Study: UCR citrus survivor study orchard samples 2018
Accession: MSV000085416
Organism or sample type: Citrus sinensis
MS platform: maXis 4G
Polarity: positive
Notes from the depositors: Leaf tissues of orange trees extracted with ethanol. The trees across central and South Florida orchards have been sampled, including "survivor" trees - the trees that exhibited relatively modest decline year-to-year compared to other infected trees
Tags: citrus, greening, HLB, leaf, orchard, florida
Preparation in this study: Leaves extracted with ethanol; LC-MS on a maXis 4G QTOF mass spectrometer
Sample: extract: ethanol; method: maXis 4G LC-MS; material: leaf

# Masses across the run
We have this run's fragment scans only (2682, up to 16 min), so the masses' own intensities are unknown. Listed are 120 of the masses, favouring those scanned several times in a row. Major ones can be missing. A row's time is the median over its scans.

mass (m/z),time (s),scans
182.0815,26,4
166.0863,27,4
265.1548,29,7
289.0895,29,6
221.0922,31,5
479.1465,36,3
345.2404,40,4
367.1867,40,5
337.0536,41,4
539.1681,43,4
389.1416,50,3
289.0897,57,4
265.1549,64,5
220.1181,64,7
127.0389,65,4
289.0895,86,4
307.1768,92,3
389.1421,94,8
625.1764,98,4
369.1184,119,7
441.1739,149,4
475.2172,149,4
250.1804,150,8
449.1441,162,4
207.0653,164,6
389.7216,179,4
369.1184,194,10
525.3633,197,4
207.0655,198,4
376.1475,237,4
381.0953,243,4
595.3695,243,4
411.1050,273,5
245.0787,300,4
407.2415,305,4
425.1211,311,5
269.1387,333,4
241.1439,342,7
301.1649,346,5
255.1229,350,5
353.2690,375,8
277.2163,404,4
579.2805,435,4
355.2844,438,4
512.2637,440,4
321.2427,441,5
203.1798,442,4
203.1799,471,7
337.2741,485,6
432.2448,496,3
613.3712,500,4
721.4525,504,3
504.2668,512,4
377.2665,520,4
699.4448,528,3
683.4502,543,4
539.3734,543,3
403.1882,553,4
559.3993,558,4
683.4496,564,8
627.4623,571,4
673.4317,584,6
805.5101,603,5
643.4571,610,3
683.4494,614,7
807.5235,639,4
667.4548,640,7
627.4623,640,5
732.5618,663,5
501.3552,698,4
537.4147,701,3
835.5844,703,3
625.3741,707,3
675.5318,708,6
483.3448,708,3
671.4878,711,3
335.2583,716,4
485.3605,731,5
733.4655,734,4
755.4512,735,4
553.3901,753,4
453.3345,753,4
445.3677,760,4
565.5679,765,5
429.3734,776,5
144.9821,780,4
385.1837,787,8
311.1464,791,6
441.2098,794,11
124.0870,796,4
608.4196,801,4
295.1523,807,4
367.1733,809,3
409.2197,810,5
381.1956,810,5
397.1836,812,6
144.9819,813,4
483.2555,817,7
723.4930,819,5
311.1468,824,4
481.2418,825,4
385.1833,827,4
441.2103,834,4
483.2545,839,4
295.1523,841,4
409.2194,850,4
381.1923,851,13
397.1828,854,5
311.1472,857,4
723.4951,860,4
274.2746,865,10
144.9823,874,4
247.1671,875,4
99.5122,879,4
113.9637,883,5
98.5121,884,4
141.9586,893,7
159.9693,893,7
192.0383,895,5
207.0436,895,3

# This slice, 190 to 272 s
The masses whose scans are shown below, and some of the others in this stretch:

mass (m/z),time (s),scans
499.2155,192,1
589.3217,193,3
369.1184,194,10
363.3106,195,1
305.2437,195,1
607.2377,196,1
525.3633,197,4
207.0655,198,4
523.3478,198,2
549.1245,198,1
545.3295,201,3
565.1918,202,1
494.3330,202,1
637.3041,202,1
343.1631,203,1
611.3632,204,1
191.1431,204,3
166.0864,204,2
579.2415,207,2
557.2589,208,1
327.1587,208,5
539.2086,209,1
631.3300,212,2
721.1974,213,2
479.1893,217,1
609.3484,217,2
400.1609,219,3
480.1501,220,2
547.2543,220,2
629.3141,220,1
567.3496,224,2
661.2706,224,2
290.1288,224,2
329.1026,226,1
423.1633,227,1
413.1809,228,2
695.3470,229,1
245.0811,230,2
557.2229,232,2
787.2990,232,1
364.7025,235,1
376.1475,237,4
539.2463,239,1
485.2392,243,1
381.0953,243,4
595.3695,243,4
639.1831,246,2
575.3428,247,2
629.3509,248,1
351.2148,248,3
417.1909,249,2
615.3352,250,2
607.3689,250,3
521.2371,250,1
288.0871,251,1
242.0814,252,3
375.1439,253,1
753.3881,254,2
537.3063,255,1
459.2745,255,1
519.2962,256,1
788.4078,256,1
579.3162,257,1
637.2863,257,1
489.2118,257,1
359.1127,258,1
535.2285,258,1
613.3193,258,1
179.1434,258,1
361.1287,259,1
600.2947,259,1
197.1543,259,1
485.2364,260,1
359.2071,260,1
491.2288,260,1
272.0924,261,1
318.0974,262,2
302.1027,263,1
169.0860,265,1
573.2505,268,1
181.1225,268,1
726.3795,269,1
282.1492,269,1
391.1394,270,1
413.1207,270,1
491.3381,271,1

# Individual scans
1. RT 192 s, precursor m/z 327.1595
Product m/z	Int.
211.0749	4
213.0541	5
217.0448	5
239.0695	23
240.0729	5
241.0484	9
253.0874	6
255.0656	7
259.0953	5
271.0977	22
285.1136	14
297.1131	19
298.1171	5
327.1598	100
Likely formula C20H22O4 ([M+H]+, ion C20H23O4+).

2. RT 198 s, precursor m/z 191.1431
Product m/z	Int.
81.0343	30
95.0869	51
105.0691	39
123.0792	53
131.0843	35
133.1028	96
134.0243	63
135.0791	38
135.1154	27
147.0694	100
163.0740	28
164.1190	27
Ion formula probably C13H19O+.

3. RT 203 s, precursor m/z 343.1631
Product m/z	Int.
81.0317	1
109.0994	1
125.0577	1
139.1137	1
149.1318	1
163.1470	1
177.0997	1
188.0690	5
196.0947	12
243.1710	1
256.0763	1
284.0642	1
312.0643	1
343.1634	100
Likely formula C17H24N2O4 ([M+Na]+, ion C17H24N2NaO4+). (p = 0.97). Likely class: Carboxylic acids and derivatives.
Chance of each structure for C17H24N2O4 [M+Na]+:
13% CC(=O)NC(CC(C)C)C(=O)NC(Cc1ccccc1)C(=O)O
4% CC(NC(=O)C(C)(C)C)C(=O)NC(Cc1ccccc1)C(=O)O
83% something else
Assigned peaks:
81.0317 = C3H6NaO+
125.0577 = C5H10NaO2+
149.1318 = C11H17+
163.1470 = C12H19+
177.0997 = C8H14N2NaO+
188.0690 = C9H11NNaO2+
196.0947 = C8H15NNaO3+
343.1634 = C17H24N2NaO4+ (precursor)

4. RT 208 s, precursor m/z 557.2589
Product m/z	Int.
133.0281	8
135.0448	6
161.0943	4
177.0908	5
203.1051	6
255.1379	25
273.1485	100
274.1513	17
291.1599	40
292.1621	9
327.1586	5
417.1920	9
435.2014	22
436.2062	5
Likely formula C27H40O12 ([M+H]+, ion C27H41O12+). (p = 0.94).
Assigned peaks:
133.0281 = C8H5O2+
135.0448 = C8H7O2+
177.0908 = C11H13O2+
255.1379 = C17H19O2+
273.1485 = C17H21O3+
291.1599 = C17H23O4+
435.2014 = C23H31O8+

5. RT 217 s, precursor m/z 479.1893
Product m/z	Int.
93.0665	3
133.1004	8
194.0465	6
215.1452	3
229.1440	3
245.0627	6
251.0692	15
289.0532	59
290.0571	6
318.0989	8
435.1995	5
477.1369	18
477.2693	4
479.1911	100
The ion is C22H32NaO10+. (p = 0.91).
Assigned peaks:
133.1004 = C10H13+
229.1440 = C12H21O4+
245.0627 = C8H14NaO7+
251.0692 = C16H11O3+
289.0532 = C9H14NaO9+
435.1995 = C21H32NaO8+ loss of CO2
479.1911 = C22H32NaO10+ (precursor)

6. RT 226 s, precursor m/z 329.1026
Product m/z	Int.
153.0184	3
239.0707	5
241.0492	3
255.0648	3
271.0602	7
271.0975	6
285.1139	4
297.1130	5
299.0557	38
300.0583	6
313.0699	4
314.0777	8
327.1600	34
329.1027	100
Likely formula C18H16O6 ([M+H]+, ion C18H17O6+). (p = 0.99). Likely class: Flavonoids.
Chance of each structure for C18H16O6 [M+H]+:
8% COc1cc(OC)c2c(=O)cc(-c3ccc(O)cc3)oc2c1OC (in silico)
4% 4'-Hydroxy-5,6,7-trimethoxyflavone, COc1cc2oc(-c3ccc(O)cc3)cc(=O)c2c(OC)c1OC
88% something else
Assigned peaks:
153.0184 = C7H5O4+
239.0707 = C15H11O3+ loss of C3H6O3
241.0492 = C14H9O4+ loss of C4H8O2
255.0648 = C15H11O4+ loss of C3H6O2
271.0602 = C15H11O5+ loss of C3H6O
299.0557 = C16H11O6+ loss of C2H6
313.0699 = C17H13O6+ loss of CH4
314.0777 = C17H14O6+•
329.1027 = C18H17O6+ (precursor)

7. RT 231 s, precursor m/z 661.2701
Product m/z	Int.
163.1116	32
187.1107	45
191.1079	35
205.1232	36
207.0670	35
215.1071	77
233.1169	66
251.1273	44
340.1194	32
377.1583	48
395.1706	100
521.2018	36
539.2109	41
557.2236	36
The ion is C30H45O16+. (p = 0.96).
Assigned peaks:
163.1116 = C11H15O+
187.1107 = C13H15O+
215.1071 = C14H15O2+
233.1169 = C14H17O3+
251.1273 = C14H19O4+
377.1583 = C20H25O7+
395.1706 = C20H27O8+
539.2109 = C26H35O12+
557.2236 = C26H37O13+

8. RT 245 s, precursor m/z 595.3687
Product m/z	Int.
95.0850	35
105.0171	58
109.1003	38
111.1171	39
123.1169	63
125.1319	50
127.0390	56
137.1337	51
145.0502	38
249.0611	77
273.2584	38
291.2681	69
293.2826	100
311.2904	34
Likely formula C29H54O12 ([M+H]+, ion C29H55O12+). (p = 0.94).
Assigned peaks:
95.0850 = C7H11+
109.1003 = C8H13+
111.1171 = C8H15+
123.1169 = C9H15+
125.1319 = C9H17+
127.0390 = C6H7O3+
145.0502 = C6H9O4+
249.0611 = C9H13O8+
273.2584 = C20H33+
291.2681 = C20H35O+
293.2826 = C20H37O+

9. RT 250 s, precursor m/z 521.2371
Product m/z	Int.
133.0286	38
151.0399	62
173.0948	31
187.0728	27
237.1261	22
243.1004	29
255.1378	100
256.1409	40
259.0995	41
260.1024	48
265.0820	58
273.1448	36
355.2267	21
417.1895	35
Formula: undetermined. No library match.

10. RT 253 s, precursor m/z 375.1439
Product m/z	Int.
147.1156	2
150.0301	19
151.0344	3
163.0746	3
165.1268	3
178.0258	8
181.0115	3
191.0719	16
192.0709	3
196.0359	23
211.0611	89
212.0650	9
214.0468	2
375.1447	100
The ion is C20H23O7+. This scan alone may not settle the call.

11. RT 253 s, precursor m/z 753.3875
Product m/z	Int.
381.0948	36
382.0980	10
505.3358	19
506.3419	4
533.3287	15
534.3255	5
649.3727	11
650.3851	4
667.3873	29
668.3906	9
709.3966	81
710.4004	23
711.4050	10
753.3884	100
Neutral losses: CO2 to 709.3966, C3H2O3 to 667.3873. Formula: undetermined. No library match.

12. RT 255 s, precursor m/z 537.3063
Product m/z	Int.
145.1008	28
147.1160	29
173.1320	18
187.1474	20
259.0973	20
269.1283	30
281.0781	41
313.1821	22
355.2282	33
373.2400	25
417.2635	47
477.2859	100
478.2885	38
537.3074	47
Likely formula C29H44O9 ([M+H]+, ion C29H45O9+). (p = 0.93).
Assigned peaks:
145.1008 = C11H13+
147.1160 = C11H15+
173.1320 = C13H17+
187.1474 = C14H19+
259.0973 = C15H15O4+
417.2635 = C25H37O5+
477.2859 = C27H41O7+ loss of C2H4O2
537.3074 = C29H45O9+ (precursor)

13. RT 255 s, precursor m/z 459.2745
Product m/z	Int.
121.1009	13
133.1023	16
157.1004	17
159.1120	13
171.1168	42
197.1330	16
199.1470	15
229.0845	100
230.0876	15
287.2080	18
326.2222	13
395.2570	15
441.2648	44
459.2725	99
The ion is C27H39O6+.

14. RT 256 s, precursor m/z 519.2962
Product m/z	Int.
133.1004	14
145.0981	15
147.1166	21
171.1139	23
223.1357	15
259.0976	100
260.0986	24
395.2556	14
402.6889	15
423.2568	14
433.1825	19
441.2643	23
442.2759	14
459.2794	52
Ion formula probably C29H43O8+.

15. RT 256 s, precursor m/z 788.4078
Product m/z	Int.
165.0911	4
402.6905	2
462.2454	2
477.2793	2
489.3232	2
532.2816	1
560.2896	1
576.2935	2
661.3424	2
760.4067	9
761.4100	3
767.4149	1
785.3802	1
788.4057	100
Likely formula C38H55N9O8 ([M+Na]+, ion C38H55N9NaO8+). (p = 0.84). Likely class: Carboxylic acids and derivatives. This ion alone may not settle the call.
Assigned peaks:
165.0911 = C10H13O2+
661.3424 = C32H46N8NaO6+
788.4057 = C38H55N9NaO8+ (precursor)

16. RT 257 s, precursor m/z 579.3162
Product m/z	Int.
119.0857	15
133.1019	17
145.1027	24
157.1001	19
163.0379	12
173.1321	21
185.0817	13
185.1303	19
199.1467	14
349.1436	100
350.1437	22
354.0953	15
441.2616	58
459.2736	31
Ion formula probably C31H47O10+.

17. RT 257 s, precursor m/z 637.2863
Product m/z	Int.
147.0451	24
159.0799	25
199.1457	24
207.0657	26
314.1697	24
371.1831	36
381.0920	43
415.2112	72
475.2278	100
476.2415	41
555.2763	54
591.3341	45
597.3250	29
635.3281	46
The ion is C32H45O13+. This scan alone may not settle the call.

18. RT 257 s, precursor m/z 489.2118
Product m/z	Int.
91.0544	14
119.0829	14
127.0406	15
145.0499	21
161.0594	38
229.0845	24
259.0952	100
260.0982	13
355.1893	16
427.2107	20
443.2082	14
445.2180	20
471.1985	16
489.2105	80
The ion is C26H33O9+.

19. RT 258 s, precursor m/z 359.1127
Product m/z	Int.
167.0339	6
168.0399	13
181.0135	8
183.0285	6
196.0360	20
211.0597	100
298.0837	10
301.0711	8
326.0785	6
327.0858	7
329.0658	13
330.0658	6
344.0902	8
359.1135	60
Likely formula C19H18O7 ([M+H]+, ion C19H19O7+). (p = 0.96).
Assigned peaks:
167.0339 = C8H7O4+
181.0135 = C8H5O5+
183.0285 = C8H7O5+
196.0360 = C9H8O5+•
211.0597 = C10H11O5+
298.0837 = C17H14O5+•
301.0711 = C16H13O6+ loss of C3H6O
327.0858 = C18H15O6+ loss of CH4O
329.0658 = C17H13O7+ loss of C2H6
359.1135 = C19H19O7+ (precursor)

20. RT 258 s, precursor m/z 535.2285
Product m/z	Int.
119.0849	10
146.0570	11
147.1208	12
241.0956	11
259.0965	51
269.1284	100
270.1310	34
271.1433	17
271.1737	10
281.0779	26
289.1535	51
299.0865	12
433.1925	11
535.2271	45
Fragments with one fitting formula: 119.0849 C9H11+. Formula: undetermined. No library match.

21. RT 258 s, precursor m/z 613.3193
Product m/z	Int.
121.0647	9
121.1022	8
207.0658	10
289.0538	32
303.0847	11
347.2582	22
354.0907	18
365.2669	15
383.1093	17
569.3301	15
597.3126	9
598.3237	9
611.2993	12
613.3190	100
Neutral losses: CO2 to 569.3301. Fragments with one fitting formula: 121.0647 C8H9O+. Formula: undetermined. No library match.

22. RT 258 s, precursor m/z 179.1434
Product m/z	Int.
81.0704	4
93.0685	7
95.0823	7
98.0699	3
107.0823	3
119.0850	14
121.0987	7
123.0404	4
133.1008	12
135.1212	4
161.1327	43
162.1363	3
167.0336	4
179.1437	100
The ion is C12H19O+. This scan alone may not settle the call. (p = 0.98).
Assigned peaks:
81.0704 = C6H9+ loss of C6H10O
119.0850 = C9H11+ loss of C3H8O
133.1008 = C10H13+ loss of C2H6O
161.1327 = C12H17+ loss of H2O
179.1437 = C12H19O+ (precursor)

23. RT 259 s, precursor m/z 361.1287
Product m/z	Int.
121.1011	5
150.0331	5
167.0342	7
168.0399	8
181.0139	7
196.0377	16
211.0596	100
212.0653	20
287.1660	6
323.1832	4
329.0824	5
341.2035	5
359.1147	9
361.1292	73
Ion formula probably C19H21O7+. This scan alone may not settle the call. (p = 0.85).
Assigned peaks:
121.1011 = C9H13+
167.0342 = C8H7O4+
181.0139 = C8H5O5+
211.0596 = C10H11O5+
361.1292 = C19H21O7+ (precursor)

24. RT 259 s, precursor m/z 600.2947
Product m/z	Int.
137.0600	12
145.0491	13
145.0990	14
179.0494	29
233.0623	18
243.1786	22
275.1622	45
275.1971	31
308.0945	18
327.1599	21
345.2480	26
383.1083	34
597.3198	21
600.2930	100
Fragments with one fitting formula: 137.0600 C8H9O2+. Formula: undetermined. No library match.

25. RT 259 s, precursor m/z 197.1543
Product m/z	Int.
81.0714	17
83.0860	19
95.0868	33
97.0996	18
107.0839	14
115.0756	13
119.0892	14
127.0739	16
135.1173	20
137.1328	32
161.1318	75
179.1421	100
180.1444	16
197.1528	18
The ion is C12H21O2+. This scan alone may not settle the call. (p = 0.95).
Chance of each structure for C12H20O2 [M+H]+:
10% Dodec-2-en-1,5-olide, CCCCCCCC1CC=CC(=O)O1
7% 6-Dodecen-4-olide, CCCCCC=CCC1CCC(=O)O1
6% C1CCC2(CC1)OOC1CCCCC12
77% something else
Assigned peaks:
83.0860 = C6H11+
115.0756 = C6H11O2+ loss of C6H10
135.1173 = C10H15+ loss of C2H6O2
137.1328 = C10H17+ loss of C2H4O2
161.1318 = C12H17+ loss of 2 H2O
179.1421 = C12H19O+ loss of H2O
197.1528 = C12H21O2+ (precursor)

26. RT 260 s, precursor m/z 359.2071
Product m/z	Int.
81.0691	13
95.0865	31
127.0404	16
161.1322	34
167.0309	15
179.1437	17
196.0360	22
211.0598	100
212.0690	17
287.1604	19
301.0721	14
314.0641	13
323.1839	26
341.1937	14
Neutral losses: C6H12O6 to 179.1437. Fragments with one fitting formula: 161.1322 C12H17+. Formula: undetermined. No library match.

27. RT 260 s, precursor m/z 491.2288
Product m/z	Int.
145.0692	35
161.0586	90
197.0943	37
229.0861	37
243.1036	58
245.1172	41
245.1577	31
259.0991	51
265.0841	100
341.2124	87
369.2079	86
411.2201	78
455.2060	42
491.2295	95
Ion formula probably C26H35O9+. This scan alone may not settle the call.

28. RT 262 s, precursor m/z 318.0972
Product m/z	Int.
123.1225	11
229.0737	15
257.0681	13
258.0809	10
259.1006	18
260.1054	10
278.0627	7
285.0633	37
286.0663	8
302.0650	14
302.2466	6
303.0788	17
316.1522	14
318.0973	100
Likely formula C16H15NO6 ([M+H]+, ion C16H16NO6+).

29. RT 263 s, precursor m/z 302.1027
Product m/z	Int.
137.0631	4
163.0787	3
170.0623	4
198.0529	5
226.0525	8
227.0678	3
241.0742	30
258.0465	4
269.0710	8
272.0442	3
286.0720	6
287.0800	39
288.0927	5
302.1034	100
The ion is C16H16NO5+.

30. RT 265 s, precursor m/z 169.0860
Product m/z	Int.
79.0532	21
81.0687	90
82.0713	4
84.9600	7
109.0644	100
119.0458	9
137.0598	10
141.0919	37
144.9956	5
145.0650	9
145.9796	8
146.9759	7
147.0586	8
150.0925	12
The ion is C9H13O3+. This scan alone may not settle the call.

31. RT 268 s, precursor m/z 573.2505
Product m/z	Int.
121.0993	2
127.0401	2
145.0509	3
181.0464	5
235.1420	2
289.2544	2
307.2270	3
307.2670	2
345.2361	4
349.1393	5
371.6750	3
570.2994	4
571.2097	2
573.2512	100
Fragments with one fitting formula: 145.0509 C7H5N4+. Formula: undetermined. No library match.

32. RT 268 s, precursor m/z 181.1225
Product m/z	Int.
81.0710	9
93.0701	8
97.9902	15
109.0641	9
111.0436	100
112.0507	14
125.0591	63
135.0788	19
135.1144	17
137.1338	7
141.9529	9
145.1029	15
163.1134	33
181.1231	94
The ion is C11H17O2+. This scan alone may not settle the call. (p = 0.98).
Chance of each structure:
23% Dihydroactinidiolide, CC1(C)CCCC2(C)OC(=O)C=C12 as [M+H]+
4% 4a-methyl-3-methylidene-4,5,6,7,8,8a-hexahydrochromen-2-one, C=C1CC2(C)CCCCC2OC1=O as [M+H]+
4% 3-hexylidene-4-hydroxy-5-methyloxolan-2-one, CCCCCC=C1C(=O)OC(C)C1O as [M+H-H2O]+
69% something else
Assigned peaks:
93.0701 = C7H9+ loss of C4H8O2
109.0641 = C7H9O+ loss of C4H8O
111.0436 = C6H7O2+ loss of C5H10
125.0591 = C7H9O2+ loss of C4H8
181.1231 = C11H17O2+ (precursor)

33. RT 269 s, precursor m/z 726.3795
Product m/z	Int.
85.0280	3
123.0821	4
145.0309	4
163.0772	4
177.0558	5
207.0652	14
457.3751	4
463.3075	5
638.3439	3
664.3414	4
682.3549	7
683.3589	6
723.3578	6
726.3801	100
Ion formula probably C34H53N7NaO9+. This scan alone may not settle the call. (p = 0.81).
Assigned peaks:
85.0280 = C4H5O2+
207.0652 = C11H11O4+
664.3414 = C32H47N7NaO7+ loss of C2H6O2
683.3589 = C32H50N7NaO8+•
726.3801 = C34H53N7NaO9+ (precursor)

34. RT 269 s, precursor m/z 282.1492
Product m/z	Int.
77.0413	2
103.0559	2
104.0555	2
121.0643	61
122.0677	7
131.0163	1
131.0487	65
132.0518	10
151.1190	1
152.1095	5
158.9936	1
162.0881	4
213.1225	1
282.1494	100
The ion is C18H20NO2+. This scan alone may not settle the call. (p = 0.97).
Assigned peaks:
121.0643 = C8H9O+
131.0487 = C9H7O+
282.1494 = C18H20NO2+ (precursor)

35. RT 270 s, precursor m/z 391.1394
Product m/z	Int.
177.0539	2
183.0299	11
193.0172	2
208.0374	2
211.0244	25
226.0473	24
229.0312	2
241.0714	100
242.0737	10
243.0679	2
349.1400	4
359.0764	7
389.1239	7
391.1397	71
Likely formula C20H22O8 ([M+H]+, ion C20H23O8+). (p = 0.98).
Chance of each structure for C20H22O8 [M+H]+:
13% COc1ccc(C=CC(=O)c2c(O)c(OC)c(OC)c(OC)c2OC)cc1O
4% COc1cc(C2CC(=O)c3c(OC)c(OC)c(OC)c(OC)c3O2)ccc1O (in silico)
3% COc1ccc(C2CC(=O)c3c(OC)c(OC)c(OC)c(OC)c3O2)cc1O (in silico)
80% something else
Assigned peaks:
211.0244 = C9H7O6+
226.0473 = C10H10O6+•
241.0714 = C11H13O6+
391.1397 = C20H23O8+ (precursor)

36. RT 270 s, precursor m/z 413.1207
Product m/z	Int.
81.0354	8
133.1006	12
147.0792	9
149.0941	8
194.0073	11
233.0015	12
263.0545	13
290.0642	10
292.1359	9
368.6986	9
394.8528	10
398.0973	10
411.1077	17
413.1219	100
Comes out with scan 35, and the two masses fit one molecule, C20H22O8, as [M+H]+ there and [M+Na]+ here. The ion is then C20H22NaO8+.

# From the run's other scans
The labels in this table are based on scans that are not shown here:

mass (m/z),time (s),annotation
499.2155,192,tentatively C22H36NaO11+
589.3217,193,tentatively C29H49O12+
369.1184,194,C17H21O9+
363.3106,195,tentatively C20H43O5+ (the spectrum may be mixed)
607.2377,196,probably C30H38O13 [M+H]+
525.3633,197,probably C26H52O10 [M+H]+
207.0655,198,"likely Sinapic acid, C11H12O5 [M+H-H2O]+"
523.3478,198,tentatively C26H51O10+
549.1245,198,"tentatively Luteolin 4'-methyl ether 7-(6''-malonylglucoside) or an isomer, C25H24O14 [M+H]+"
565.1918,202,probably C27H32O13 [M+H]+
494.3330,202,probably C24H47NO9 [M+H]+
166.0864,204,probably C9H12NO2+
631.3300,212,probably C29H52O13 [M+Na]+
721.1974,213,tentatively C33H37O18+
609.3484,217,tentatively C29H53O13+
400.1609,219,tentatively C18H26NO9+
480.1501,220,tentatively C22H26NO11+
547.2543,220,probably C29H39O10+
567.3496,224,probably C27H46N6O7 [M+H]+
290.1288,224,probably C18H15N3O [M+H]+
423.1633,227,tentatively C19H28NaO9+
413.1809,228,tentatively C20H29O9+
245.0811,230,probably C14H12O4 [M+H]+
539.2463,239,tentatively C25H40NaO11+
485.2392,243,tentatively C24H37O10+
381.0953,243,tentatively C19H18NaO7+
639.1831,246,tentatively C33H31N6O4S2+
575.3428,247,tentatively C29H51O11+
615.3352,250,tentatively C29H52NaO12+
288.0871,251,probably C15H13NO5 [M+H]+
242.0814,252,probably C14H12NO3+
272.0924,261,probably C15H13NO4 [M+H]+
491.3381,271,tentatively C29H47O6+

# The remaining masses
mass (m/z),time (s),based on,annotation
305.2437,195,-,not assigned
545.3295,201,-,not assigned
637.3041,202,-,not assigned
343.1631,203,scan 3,probably C17H24N2O4 [M+Na]+
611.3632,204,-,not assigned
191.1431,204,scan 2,tentatively C13H19O+
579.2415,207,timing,probably [M+Na]+ of the molecule that gives 557.2589 (C27H40O12)
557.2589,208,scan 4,probably C27H40O12 [M+H]+
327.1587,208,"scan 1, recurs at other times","probably C20H22O4 [M+H]+ (perhaps background, or a peak's tail)"
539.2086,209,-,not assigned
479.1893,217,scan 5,C22H32NaO10+
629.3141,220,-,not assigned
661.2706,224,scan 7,C30H45O16+
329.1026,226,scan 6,probably C18H16O6 [M+H]+
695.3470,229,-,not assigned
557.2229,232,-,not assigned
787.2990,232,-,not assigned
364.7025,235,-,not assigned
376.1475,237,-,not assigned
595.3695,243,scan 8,probably C29H54O12 [M+H]+
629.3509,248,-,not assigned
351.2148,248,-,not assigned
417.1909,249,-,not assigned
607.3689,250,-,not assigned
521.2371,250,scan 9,not assigned
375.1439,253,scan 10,probably C20H23O7+
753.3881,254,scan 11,not assigned
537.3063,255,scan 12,probably C29H44O9 [M+H]+
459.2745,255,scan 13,probably C27H39O6+
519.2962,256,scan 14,tentatively C29H43O8+
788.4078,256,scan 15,probably C38H55N9O8 [M+Na]+
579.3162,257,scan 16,tentatively C31H47O10+
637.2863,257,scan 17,probably C32H45O13+
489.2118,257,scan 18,probably C26H33O9+
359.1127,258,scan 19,probably C19H18O7 [M+H]+
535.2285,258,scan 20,not assigned
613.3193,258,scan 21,not assigned
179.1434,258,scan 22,probably C12H19O+
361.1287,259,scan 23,tentatively C19H21O7+
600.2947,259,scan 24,not assigned
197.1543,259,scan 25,probably C12H21O2+
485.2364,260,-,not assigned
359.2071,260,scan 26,not assigned
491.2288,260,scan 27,tentatively C26H35O9+
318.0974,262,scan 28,probably C16H15NO6 [M+H]+
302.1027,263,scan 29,probably C16H16NO5+
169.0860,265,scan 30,probably C9H13O3+
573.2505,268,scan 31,not assigned
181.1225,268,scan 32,probably C11H17O2+
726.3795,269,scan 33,tentatively C34H53N7NaO9+
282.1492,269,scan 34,probably C18H20NO2+
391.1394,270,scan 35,probably C20H22O8 [M+H]+
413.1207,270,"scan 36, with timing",probably [M+Na]+ of the molecule that gives 391.1394 (C20H22O8)

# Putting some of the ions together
- At 208 s, 2 masses probably come from one molecule, C27H40O12: 557.2589 [M+H]+ and 579.2415 [M+Na]+.
- At 270 s, 2 masses probably come from one molecule, C20H22O8: 391.1394 [M+H]+ and 413.1207 [M+Na]+.